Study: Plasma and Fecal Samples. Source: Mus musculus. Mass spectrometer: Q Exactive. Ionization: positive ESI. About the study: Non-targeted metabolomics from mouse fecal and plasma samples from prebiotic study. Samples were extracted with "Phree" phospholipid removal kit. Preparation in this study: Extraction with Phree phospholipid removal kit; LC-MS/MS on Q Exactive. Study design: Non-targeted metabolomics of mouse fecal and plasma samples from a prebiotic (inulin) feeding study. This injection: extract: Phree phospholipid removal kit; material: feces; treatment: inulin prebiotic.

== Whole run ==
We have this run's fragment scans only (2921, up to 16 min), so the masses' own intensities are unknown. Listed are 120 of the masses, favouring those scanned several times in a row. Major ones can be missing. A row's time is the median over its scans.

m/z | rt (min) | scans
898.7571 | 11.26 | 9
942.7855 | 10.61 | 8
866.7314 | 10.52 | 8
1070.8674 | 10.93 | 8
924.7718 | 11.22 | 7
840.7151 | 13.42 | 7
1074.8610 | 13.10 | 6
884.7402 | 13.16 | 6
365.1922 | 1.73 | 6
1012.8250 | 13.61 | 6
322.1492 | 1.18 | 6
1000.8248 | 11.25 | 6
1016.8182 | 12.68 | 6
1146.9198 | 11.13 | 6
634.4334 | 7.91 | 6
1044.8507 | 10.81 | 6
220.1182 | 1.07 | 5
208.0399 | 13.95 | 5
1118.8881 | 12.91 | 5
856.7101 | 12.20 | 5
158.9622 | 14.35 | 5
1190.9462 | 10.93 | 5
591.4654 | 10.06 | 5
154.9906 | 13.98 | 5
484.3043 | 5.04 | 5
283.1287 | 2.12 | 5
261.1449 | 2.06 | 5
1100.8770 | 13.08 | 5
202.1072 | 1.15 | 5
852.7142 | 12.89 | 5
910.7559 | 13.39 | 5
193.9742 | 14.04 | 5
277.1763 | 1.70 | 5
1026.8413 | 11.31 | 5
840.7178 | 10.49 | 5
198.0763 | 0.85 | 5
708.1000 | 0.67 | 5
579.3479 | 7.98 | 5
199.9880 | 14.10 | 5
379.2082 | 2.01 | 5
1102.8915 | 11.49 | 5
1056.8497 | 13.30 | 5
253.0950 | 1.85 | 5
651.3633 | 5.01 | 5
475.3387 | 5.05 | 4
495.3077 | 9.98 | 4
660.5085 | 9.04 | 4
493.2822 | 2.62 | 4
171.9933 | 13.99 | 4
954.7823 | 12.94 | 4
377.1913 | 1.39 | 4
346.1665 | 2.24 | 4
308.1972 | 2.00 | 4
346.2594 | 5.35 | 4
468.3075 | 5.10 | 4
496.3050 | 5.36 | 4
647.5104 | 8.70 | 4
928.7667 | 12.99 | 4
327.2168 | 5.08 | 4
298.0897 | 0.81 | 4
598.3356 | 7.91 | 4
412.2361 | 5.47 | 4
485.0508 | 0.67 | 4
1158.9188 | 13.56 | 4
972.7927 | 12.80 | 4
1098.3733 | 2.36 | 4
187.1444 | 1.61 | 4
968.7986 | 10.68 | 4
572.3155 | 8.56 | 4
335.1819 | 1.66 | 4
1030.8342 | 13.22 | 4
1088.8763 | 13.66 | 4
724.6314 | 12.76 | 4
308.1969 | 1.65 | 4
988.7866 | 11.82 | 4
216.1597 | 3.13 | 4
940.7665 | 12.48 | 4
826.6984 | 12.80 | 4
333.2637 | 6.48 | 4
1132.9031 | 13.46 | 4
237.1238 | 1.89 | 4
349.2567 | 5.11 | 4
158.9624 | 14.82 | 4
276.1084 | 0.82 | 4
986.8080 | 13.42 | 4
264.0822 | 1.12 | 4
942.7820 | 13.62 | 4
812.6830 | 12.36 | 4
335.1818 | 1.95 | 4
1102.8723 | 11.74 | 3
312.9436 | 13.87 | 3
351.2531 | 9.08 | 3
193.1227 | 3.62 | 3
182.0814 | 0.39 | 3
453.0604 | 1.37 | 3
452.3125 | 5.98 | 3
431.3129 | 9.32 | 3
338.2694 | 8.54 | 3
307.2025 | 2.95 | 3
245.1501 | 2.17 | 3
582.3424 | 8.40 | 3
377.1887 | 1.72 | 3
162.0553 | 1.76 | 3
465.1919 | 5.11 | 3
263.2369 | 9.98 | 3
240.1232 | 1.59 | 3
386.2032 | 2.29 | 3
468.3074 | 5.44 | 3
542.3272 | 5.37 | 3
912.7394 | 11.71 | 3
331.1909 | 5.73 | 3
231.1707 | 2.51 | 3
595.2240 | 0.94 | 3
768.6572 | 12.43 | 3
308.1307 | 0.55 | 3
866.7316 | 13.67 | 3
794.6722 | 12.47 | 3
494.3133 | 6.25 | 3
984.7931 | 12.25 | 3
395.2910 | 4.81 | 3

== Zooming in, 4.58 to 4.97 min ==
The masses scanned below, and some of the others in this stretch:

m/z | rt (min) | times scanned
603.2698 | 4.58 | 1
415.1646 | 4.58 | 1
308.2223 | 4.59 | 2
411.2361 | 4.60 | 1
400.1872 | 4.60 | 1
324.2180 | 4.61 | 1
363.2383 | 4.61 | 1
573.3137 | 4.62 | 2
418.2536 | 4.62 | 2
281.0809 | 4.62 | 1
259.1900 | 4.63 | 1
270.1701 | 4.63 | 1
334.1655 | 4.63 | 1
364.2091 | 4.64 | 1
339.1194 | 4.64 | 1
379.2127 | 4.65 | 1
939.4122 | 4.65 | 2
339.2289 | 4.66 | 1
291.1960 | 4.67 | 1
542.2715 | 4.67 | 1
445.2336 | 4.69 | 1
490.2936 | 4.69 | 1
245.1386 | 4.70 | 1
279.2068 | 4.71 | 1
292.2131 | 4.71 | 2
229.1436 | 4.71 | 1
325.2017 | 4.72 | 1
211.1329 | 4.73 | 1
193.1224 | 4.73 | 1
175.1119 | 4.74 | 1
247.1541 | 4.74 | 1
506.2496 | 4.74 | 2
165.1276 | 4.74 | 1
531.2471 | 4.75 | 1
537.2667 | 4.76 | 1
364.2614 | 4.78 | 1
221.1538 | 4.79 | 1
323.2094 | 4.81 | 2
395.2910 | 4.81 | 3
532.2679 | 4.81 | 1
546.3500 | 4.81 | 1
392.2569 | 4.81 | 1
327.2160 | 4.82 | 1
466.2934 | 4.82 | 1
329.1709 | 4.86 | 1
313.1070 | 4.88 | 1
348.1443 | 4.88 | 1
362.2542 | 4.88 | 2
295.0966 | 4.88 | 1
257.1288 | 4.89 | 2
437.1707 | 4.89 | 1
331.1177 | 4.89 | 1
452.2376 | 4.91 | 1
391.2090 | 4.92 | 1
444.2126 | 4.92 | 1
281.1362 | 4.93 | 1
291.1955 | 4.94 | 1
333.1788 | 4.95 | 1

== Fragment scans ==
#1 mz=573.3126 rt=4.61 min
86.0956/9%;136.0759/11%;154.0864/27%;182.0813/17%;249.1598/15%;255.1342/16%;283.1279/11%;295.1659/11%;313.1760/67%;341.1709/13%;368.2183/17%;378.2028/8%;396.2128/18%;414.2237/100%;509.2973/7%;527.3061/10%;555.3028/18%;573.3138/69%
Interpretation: Mass differences fit H2O to 555.3028. Low-mass fragments fit 136.0759 C8H10NO+. Tentative formulas, best first: C26H45N4O10+, score 0.44. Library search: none.

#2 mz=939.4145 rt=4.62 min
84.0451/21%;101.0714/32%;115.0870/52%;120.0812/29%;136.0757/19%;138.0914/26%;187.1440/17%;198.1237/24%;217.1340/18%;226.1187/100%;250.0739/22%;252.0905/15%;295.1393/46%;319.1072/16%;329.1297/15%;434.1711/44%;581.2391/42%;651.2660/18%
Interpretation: Low-mass fragments fit 120.0812 C8H10N+, 115.0870 C5H11N2O+, 101.0714 C4H9N2O+, 84.0451 C4H6NO+. Formula: undetermined. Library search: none.

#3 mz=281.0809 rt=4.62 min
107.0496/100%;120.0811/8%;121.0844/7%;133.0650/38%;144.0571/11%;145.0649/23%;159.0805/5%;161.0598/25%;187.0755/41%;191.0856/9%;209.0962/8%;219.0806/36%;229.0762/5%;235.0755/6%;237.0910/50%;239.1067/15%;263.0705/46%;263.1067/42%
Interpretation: Composition C17H13O4+; not identified further.
Annotated peaks: m/z 107.0496 C7H7O+; m/z 133.0650 C9H9O+; m/z 144.0571 C10H8O+•; m/z 145.0649 C10H9O+; m/z 161.0598 C10H9O2+; m/z 191.0856 C15H11+ loss of C2H2O4; m/z 209.0962 C15H13O+ loss of C2O3; m/z 219.0806 C16H11O+ loss of CH2O3; m/z 235.0755 C16H11O2+ loss of CH2O2; m/z 237.0910 C16H13O2+ loss of CO2; m/z 263.0705 C17H11O3+ loss of H2O

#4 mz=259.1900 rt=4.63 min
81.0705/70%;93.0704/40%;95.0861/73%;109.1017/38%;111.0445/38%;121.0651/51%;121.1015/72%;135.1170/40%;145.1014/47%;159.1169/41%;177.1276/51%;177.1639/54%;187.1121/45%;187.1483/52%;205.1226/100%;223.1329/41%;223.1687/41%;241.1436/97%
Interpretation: Tentative composition C14H27O4+.
Annotated peaks: m/z 81.0705 C6H9+; m/z 93.0704 C7H9+; m/z 95.0861 C7H11+; m/z 109.1017 C8H13+; m/z 111.0445 C6H7O2+; m/z 121.0651 C8H9O+; m/z 121.1015 C9H13+; m/z 135.1170 C10H15+; m/z 145.1014 C11H13+; m/z 159.1169 C12H15+; m/z 177.1276 C12H17O+; m/z 177.1639 C13H21+; m/z 187.1483 C14H19+; m/z 223.1687 C14H23O2+ loss of 2 H2O

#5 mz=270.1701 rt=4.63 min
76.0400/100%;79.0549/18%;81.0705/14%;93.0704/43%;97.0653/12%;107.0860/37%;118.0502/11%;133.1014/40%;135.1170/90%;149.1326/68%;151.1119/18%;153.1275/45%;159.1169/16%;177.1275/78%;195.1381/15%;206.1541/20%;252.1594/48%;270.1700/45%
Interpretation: Ion C14H24NO4+, likely [M+H]+ of C14H23NO4; structure open.
Candidates for C14H23NO4 [M+H]+, with the chance of each: 0.12 CCCCCC1C(=O)CCC1CC(=O)NCC(=O)O (in silico); 0.88 other
Annotated peaks: m/z 76.0400 C2H6NO2+; m/z 79.0549 C6H7+; m/z 81.0705 C6H9+; m/z 93.0704 C7H9+; m/z 97.0653 C6H9O+; m/z 107.0860 C8H11+; m/z 118.0502 C4H8NO3+; m/z 133.1014 C10H13+; m/z 135.1170 C10H15+; m/z 149.1326 C11H17+; m/z 151.1119 C10H15O+; m/z 153.1275 C10H17O+; m/z 159.1169 C12H15+; m/z 177.1275 C12H17O+ loss of C2H7NO3; m/z 195.1381 C12H19O2+ loss of C2H5NO2; m/z 206.1541 C13H20NO+ loss of CH2O2 + H2O; m/z 252.1594 C14H22NO3+ loss of H2O; m/z 270.1700 precursor

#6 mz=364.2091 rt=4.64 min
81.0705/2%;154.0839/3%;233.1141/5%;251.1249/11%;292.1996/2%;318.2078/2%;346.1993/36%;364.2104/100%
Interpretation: Ion C18H31NNaO5+, likely [M+Na]+ of C18H31NO5; structure open.
Annotated peaks: m/z 81.0705 C6H9+; m/z 154.0839 C6H13NNaO2+; m/z 251.1249 C12H20NaO4+; m/z 346.1993 C18H29NNaO4+ loss of H2O; m/z 364.2104 precursor

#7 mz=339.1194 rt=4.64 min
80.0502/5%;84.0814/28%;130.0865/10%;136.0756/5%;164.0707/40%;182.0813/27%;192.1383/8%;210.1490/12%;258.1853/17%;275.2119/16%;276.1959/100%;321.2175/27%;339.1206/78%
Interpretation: Low-mass fragments fit 130.0865 C6H12NO2+, 84.0814 C5H10N+, 80.0502 C5H6N+. Formula: undetermined. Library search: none.

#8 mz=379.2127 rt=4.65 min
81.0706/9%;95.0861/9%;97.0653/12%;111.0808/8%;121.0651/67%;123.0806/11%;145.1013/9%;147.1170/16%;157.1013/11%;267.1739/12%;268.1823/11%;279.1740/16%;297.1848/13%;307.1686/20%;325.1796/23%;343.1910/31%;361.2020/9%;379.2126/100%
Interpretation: Tentative composition C21H31O6+. A better scan would help confirm this.
Candidates for C21H30O6 [M+H]+, with the chance of each: 0.09 CC12CCC(=O)C=C1CCC1C2C(O)CC2(C)C1CCC2(O)C(=O)C(O)O; 0.05 18-hydroxycortisol, CC12CCC(=O)C=C1CCC1C2C(O)CC2(CO)C1CCC2(O)C(=O)CO; 0.03 CC12CCC(=O)C=C1CC(O)C1C2C(O)CC2(C)C1CCC2(O)C(=O)CO; 0.03 CC12CCC(=O)C=C1CCC1C2C(O)CC23COC(O)(CO)C2(O)CCC13; 0.03 CC12CCC(=O)C=C1CCC1C2C(O)CC2(C)C(O)(C(=O)CO)CCC12O; 0.77 other
Annotated peaks: m/z 81.0706 C6H9+; m/z 95.0861 C7H11+; m/z 97.0653 C6H9O+; m/z 111.0808 C7H11O+; m/z 121.0651 C8H9O+; m/z 123.0806 C8H11O+; m/z 145.1013 C11H13+; m/z 147.1170 C11H15+; m/z 157.1013 C12H13+; m/z 267.1739 C19H23O+; m/z 268.1823 C19H24O+•; m/z 279.1740 C20H23O+; m/z 297.1848 C20H25O2+; m/z 307.1686 C21H23O2+; m/z 325.1796 C21H25O3+ loss of 3 H2O; m/z 343.1910 C21H27O4+ loss of 2 H2O; m/z 361.2020 C21H29O5+ loss of H2O; m/z 379.2126 precursor

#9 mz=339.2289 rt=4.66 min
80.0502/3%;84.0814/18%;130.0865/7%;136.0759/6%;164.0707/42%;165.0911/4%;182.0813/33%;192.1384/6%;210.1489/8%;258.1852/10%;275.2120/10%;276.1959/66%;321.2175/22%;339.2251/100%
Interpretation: Tentative formulas, best first: C18H31N2O4+, score 0.87. The first would be C18H30N2O4 as [M+H]+. Under C18H31N2O4+: fragments: 321.2175 C18H29N2O3+, 276.1959 C17H26NO2+, 275.2120 C17H27N2O+, 258.1852 C17H24NO+, 210.1489 C12H20NO2+, 192.1384 C12H18NO+, 182.0813 C9H12NO3+, 165.0911 C10H13O2+, 164.0707 C9H10NO2+, 136.0759 C8H10NO+, 130.0865 C6H12NO2+, 84.0814 C5H10N+, 80.0502 C5H6N+. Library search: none.

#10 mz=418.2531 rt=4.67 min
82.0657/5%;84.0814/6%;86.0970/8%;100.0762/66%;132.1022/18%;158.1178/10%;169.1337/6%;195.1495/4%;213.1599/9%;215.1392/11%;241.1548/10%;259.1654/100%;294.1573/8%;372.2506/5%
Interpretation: Low-mass fragments fit 132.1022 C6H14NO2+, 100.0762 C5H10NO+, 86.0970 C5H12N+, 84.0814 C5H10N+. Tentative formulas, best first: C19H36N3O7+, score 0.24. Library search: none.

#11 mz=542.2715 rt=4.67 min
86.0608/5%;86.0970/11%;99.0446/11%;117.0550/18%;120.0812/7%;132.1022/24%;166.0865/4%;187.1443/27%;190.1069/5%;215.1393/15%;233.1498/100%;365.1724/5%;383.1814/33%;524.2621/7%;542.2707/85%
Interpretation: Ion C25H40N3O10+, likely [M+H]+ of C25H39N3O10; structure open.
Annotated peaks: m/z 86.0608 C4H8NO+; m/z 86.0970 C5H12N+; m/z 99.0446 C5H7O2+; m/z 117.0550 C5H9O3+; m/z 120.0812 C8H10N+; m/z 132.1022 C6H14NO2+; m/z 166.0865 C9H12NO2+; m/z 187.1443 C9H19N2O2+; m/z 190.1069 C8H16NO4+; m/z 215.1393 C10H19N2O3+; m/z 233.1498 C10H21N2O4+; m/z 365.1724 C18H25N2O6+; m/z 383.1814 C18H27N2O7+; m/z 524.2621 C25H38N3O9+ loss of H2O; m/z 542.2707 precursor

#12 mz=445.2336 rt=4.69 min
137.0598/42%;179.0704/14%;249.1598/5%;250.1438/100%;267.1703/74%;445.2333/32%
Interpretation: Tentatively JBIR-94, COc1cc(CCC(=O)NCCCCNC(=O)CCc2ccc(O)c(OC)c2)ccc1O (C24H32N2O6, [M+H]+).
Candidates for C24H32N2O6 [M+H]+, with the chance of each: 0.68 JBIR-94, COc1cc(CCC(=O)NCCCCNC(=O)CCc2ccc(O)c(OC)c2)ccc1O; 0.32 other
Annotated peaks: m/z 137.0598 C8H9O2+; m/z 179.0704 C10H11O3+; m/z 249.1598 C14H21N2O2+; m/z 250.1438 C14H20NO3+; m/z 267.1703 C14H23N2O3+; m/z 445.2333 precursor

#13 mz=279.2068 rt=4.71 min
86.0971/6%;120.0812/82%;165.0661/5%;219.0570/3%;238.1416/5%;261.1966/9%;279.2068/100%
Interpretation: Composition C16H27N2O2+; not identified further.
Annotated peaks: m/z 86.0971 C5H12N+; m/z 120.0812 C8H10N+; m/z 165.0661 C8H9N2O2+; m/z 261.1966 C16H25N2O+ loss of H2O; m/z 279.2068 precursor

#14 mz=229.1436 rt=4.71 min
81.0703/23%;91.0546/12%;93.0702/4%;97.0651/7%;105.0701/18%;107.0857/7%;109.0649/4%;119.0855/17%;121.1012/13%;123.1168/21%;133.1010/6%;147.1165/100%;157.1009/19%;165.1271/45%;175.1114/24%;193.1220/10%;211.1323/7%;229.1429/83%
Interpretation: Tentative: FA 12:2;O2 (C12H20O4, [M+H]+).
Annotated peaks: m/z 81.0703 C6H9+; m/z 91.0546 C7H7+; m/z 93.0702 C7H9+; m/z 97.0651 C6H9O+; m/z 105.0701 C8H9+; m/z 107.0857 C8H11+; m/z 109.0649 C7H9O+; m/z 119.0855 C9H11+; m/z 121.1012 C9H13+; m/z 123.1168 C9H15+; m/z 133.1010 C10H13+; m/z 147.1165 C11H15+; m/z 157.1009 C12H13+; m/z 165.1271 C11H17O+ loss of CH2O2 + H2O; m/z 175.1114 C12H15O+ loss of 3 H2O; m/z 193.1220 C12H17O2+ loss of 2 H2O; m/z 229.1429 precursor

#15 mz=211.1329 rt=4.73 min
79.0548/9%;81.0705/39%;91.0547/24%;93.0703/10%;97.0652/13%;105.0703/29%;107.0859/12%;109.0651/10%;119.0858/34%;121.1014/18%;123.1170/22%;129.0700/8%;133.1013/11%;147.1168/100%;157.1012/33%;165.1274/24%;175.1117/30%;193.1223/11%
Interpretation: Comes out with scan 14, and together they fit one molecule, C12H20O4, as [M+H]+ there and [M+H-H2O]+ here. That would make the ion C12H19O3+.
Annotated peaks: m/z 79.0548 C6H7+; m/z 81.0705 C6H9+; m/z 91.0547 C7H7+; m/z 93.0703 C7H9+; m/z 97.0652 C6H9O+; m/z 105.0703 C8H9+; m/z 107.0859 C8H11+; m/z 109.0651 C7H9O+; m/z 119.0858 C9H11+ loss of C3H8O3; m/z 121.1014 C9H13+ loss of C3H6O3; m/z 123.1170 C9H15+ loss of C3H4O3; m/z 129.0700 C10H9+; m/z 133.1013 C10H13+ loss of C2H6O3; m/z 147.1168 C11H15+ loss of CH2O2 + H2O; m/z 157.1012 C12H13+ loss of 3 H2O; m/z 165.1274 C11H17O+ loss of CH2O2; m/z 175.1117 C12H15O+ loss of 2 H2O; m/z 193.1223 C12H17O2+ loss of H2O

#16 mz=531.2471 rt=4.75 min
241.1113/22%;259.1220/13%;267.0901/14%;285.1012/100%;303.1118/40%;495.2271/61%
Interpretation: Mass differences fit 2 H2O to 495.2271. Tentative formulas, best first: C29H36N2NaO6+, score 0.28. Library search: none.

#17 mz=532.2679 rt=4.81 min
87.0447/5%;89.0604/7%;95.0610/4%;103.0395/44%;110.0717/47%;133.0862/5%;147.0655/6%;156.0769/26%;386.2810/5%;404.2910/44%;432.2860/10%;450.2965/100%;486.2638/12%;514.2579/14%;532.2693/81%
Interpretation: Mass differences fit H2O to 514.2579, CH2O2 to 486.2638. Low-mass fragments fit 156.0769 C6H10N3O2+, 103.0395 C4H7O3+, 89.0604 C4H9O2+. Tentative formulas, best first: C24H42N3O8S+, score 0.48. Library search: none.

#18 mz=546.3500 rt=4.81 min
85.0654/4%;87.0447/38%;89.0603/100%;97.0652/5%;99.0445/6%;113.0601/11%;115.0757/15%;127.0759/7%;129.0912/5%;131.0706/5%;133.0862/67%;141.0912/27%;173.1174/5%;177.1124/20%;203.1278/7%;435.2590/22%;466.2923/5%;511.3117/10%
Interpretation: Low-mass fragments fit 133.0862 C6H13O3+, 131.0706 C6H11O3+, 127.0759 C7H11O2+, 115.0757 C6H11O2+, 113.0601 C6H9O2+, 99.0445 C5H7O2+, 89.0603 C4H9O2+, 87.0447 C4H7O2+. Tentative formulas, best first: C24H52NO12+, score 0.13. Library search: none.

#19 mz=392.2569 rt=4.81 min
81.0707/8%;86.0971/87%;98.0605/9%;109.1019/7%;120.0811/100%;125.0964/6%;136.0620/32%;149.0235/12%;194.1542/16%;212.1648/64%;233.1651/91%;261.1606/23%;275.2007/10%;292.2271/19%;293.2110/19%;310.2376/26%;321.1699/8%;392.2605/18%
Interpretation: Low-mass fragments fit 136.0620 C5H6N5+, 125.0964 C8H13O+, 120.0811 C8H10N+, 109.1019 C8H13+, 98.0605 C5H8NO+, 86.0971 C5H12N+, 81.0707 C6H9+. Formula: undetermined. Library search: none.

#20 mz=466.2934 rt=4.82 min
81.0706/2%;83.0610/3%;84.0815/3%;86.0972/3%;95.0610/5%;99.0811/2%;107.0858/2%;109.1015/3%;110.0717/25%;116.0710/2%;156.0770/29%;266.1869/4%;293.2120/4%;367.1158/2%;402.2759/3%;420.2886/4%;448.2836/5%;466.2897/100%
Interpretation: Tentative composition C24H40N3O6+.
Annotated peaks: m/z 81.0706 C6H9+; m/z 83.0610 C4H7N2+; m/z 84.0815 C5H10N+; m/z 86.0972 C5H12N+; m/z 95.0610 C5H7N2+; m/z 99.0811 C6H11O+; m/z 107.0858 C8H11+; m/z 109.1015 C8H13+; m/z 110.0717 C5H8N3+; m/z 116.0710 C5H10NO2+; m/z 156.0770 C6H10N3O2+; m/z 266.1869 C14H24N3O2+; m/z 293.2120 C18H29O3+; m/z 402.2759 C23H36N3O3+ loss of CH2O2 + H2O; m/z 420.2886 C23H38N3O4+ loss of CH2O2; m/z 448.2836 C24H38N3O5+ loss of H2O; m/z 466.2897 precursor

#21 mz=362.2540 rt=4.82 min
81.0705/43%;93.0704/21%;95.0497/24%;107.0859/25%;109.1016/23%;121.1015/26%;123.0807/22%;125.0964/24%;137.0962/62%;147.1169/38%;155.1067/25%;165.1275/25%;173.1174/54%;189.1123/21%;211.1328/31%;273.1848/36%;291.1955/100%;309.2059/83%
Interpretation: Composition C18H36NO6+; not identified further.
Annotated peaks: m/z 81.0705 C6H9+; m/z 93.0704 C7H9+; m/z 95.0497 C6H7O+; m/z 107.0859 C8H11+; m/z 109.1016 C8H13+; m/z 121.1015 C9H13+; m/z 123.0807 C8H11O+; m/z 125.0964 C8H13O+; m/z 137.0962 C9H13O+; m/z 147.1169 C11H15+; m/z 155.1067 C9H15O2+; m/z 165.1275 C11H17O+; m/z 173.1174 C9H17O3+; m/z 189.1123 C9H17O4+; m/z 273.1848 C18H25O2+; m/z 291.1955 C18H27O3+; m/z 309.2059 C18H29O4+ loss of 2 H2O + NH3

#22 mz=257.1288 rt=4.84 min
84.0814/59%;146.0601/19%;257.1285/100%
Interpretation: Composition C15H17N2O2+; not identified further.
Annotated peaks: m/z 84.0814 C5H10N+; m/z 146.0601 C9H8NO+; m/z 257.1285 precursor

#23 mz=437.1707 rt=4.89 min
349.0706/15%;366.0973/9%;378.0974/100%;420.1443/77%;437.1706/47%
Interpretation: Mass differences fit NH3 to 420.1443, C3H9N to 378.0974. Tentative formulas, best first: C24H25N2O6+, score 0.72; C16H29N4O8S+, score 0.25. Under C24H25N2O6+: assigned ions: 420.1443 C24H22NO6+, 378.0974 C21H16NO6+, 366.0973 C20H16NO6+, 349.0706 C20H13O6+. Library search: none.

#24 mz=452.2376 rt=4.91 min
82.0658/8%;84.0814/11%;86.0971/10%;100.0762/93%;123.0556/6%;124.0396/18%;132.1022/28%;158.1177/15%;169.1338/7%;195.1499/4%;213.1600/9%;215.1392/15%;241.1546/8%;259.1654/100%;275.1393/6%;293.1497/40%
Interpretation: Tentative composition C22H34N3O7+.
Annotated peaks: m/z 82.0658 C5H8N+; m/z 84.0814 C5H10N+; m/z 86.0971 C5H12N+; m/z 100.0762 C5H10NO+; m/z 123.0556 C6H7N2O+; m/z 124.0396 C6H6NO2+; m/z 132.1022 C6H14NO2+; m/z 158.1177 C8H16NO2+; m/z 169.1338 C9H17N2O+; m/z 195.1499 C11H19N2O+; m/z 213.1600 C11H21N2O2+; m/z 215.1392 C10H19N2O3+; m/z 241.1546 C12H21N2O3+; m/z 259.1654 C12H23N2O4+; m/z 275.1393 C15H19N2O3+; m/z 293.1497 C15H21N2O4+

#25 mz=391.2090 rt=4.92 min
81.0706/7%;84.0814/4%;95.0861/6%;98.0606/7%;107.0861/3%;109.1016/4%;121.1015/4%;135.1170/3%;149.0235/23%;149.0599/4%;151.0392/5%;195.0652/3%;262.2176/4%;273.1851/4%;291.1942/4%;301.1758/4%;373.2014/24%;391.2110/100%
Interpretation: Low-mass fragments fit 135.1170 C10H15+, 121.1015 C9H13+, 109.1016 C8H13+, 107.0861 C8H11+, 98.0606 C5H8NO+, 95.0861 C7H11+, 84.0814 C5H10N+, 81.0706 C6H9+. Formula: undetermined. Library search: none.

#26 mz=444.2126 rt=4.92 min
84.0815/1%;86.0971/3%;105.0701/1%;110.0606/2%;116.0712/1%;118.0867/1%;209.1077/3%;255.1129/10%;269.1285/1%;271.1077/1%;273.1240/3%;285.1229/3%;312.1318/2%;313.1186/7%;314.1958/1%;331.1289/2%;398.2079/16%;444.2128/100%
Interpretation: Tentatively CC(C)CC(NC(Cc1cncn1C(Cc1ccccc1)C1=COCO1)C(=O)O)C(=O)O or a related isomer (C23H29N3O6, [M+H]+).
Annotated peaks: m/z 84.0815 C5H10N+; m/z 86.0971 C5H12N+; m/z 105.0701 C8H9+; m/z 110.0606 C6H8NO+; m/z 116.0712 C5H10NO2+; m/z 118.0867 C5H12NO2+; m/z 209.1077 C14H13N2+; m/z 255.1129 C15H15N2O2+; m/z 269.1285 C16H17N2O2+; m/z 271.1077 C15H15N2O3+; m/z 273.1240 C15H17N2O3+; m/z 285.1229 C16H17N2O3+; m/z 312.1318 C14H20N2O6+•; m/z 313.1186 C17H17N2O4+; m/z 331.1289 C17H19N2O5+; m/z 398.2079 C22H28N3O4+ loss of CH2O2; m/z 444.2128 precursor

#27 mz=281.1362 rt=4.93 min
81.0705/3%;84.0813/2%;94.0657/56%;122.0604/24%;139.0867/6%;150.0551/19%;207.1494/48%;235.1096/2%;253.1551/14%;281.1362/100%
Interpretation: Composition C13H22NaO5+; not identified further. Another ion of the same compound would help confirm this. Much of the strong signal is not assigned to this ion.

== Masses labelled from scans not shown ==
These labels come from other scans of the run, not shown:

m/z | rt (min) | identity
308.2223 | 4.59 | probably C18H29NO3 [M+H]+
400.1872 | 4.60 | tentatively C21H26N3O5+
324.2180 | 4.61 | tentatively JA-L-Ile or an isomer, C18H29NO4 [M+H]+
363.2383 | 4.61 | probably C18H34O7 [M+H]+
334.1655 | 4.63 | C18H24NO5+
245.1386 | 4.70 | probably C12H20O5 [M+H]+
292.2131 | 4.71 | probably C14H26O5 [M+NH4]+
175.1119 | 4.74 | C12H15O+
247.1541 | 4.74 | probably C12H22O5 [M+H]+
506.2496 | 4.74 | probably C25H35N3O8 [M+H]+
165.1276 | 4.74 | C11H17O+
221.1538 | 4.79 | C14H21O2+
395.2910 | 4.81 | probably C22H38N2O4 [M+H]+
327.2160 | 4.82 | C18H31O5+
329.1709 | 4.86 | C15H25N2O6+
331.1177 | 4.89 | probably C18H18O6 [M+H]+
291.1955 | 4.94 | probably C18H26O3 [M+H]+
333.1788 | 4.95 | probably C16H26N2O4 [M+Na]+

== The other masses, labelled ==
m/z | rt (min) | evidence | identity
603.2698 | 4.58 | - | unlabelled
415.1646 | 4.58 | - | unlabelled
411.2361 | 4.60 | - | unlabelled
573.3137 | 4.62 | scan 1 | unlabelled
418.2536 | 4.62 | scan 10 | unlabelled
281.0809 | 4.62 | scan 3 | C17H13O4+
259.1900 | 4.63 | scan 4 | tentatively C14H27O4+
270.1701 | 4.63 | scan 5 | probably C14H23NO4 [M+H]+
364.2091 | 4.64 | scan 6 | probably C18H31NO5 [M+Na]+
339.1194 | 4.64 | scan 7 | unlabelled
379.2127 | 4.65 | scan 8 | tentatively C21H31O6+
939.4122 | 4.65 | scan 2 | unlabelled
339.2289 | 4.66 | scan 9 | unlabelled
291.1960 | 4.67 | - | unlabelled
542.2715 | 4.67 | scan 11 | probably C25H39N3O10 [M+H]+
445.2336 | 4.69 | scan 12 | tentatively JBIR-94, C24H32N2O6 [M+H]+
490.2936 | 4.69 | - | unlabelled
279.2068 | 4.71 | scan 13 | C16H27N2O2+
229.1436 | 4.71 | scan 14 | tentatively FA 12:2;O2 or an isomer, C12H20O4 [M+H]+
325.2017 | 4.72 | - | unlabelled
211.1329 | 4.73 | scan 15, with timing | probably [M+H-H2O]+ of the molecule that gives 229.1436 (tentatively FA 12:2;O2 or an isomer)
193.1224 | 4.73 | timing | probably [M+H-2H2O]+ of the molecule that gives 229.1436 (tentatively FA 12:2;O2 or an isomer)
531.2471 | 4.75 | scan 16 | unlabelled
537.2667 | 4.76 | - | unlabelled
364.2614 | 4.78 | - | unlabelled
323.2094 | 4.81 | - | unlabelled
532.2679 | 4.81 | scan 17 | unlabelled
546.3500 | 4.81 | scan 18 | unlabelled
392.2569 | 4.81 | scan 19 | unlabelled
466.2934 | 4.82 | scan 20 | tentatively C24H40N3O6+
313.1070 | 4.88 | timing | probably [M+H-H2O]+ of the molecule that gives 331.1177 (C18H18O6)
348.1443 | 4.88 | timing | probably [M+NH4]+ of the molecule that gives 331.1177 (C18H18O6)
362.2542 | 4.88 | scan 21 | C18H36NO6+
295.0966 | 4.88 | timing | probably [M+H-2H2O]+ of the molecule that gives 331.1177 (C18H18O6)
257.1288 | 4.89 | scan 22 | C15H17N2O2+
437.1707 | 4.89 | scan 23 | unlabelled
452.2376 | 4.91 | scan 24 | tentatively C22H34N3O7+
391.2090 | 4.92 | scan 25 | unlabelled
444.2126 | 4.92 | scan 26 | tentatively CC(C)CC(NC(Cc1cncn1C(Cc1ccccc1)C1=COCO1)C(=O)O)C(=O)O or an isomer, C23H29N3O6 [M+H]+
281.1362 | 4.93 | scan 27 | probably C13H22NaO5+ (the spectrum may be mixed)

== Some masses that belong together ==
- At 4.71 min, 3 masses probably come from one molecule, tentatively FA 12:2;O2 or an isomer (C12H20O4): 229.1436 [M+H]+, 211.1329 [M+H-H2O]+ and 193.1224 [M+H-2H2O]+.
- At 4.89 min, 4 masses probably come from one molecule, C18H18O6: 331.1177 [M+H]+, 348.1443 [M+NH4]+, 313.1070 [M+H-H2O]+ and 295.0966 [M+H-2H2O]+.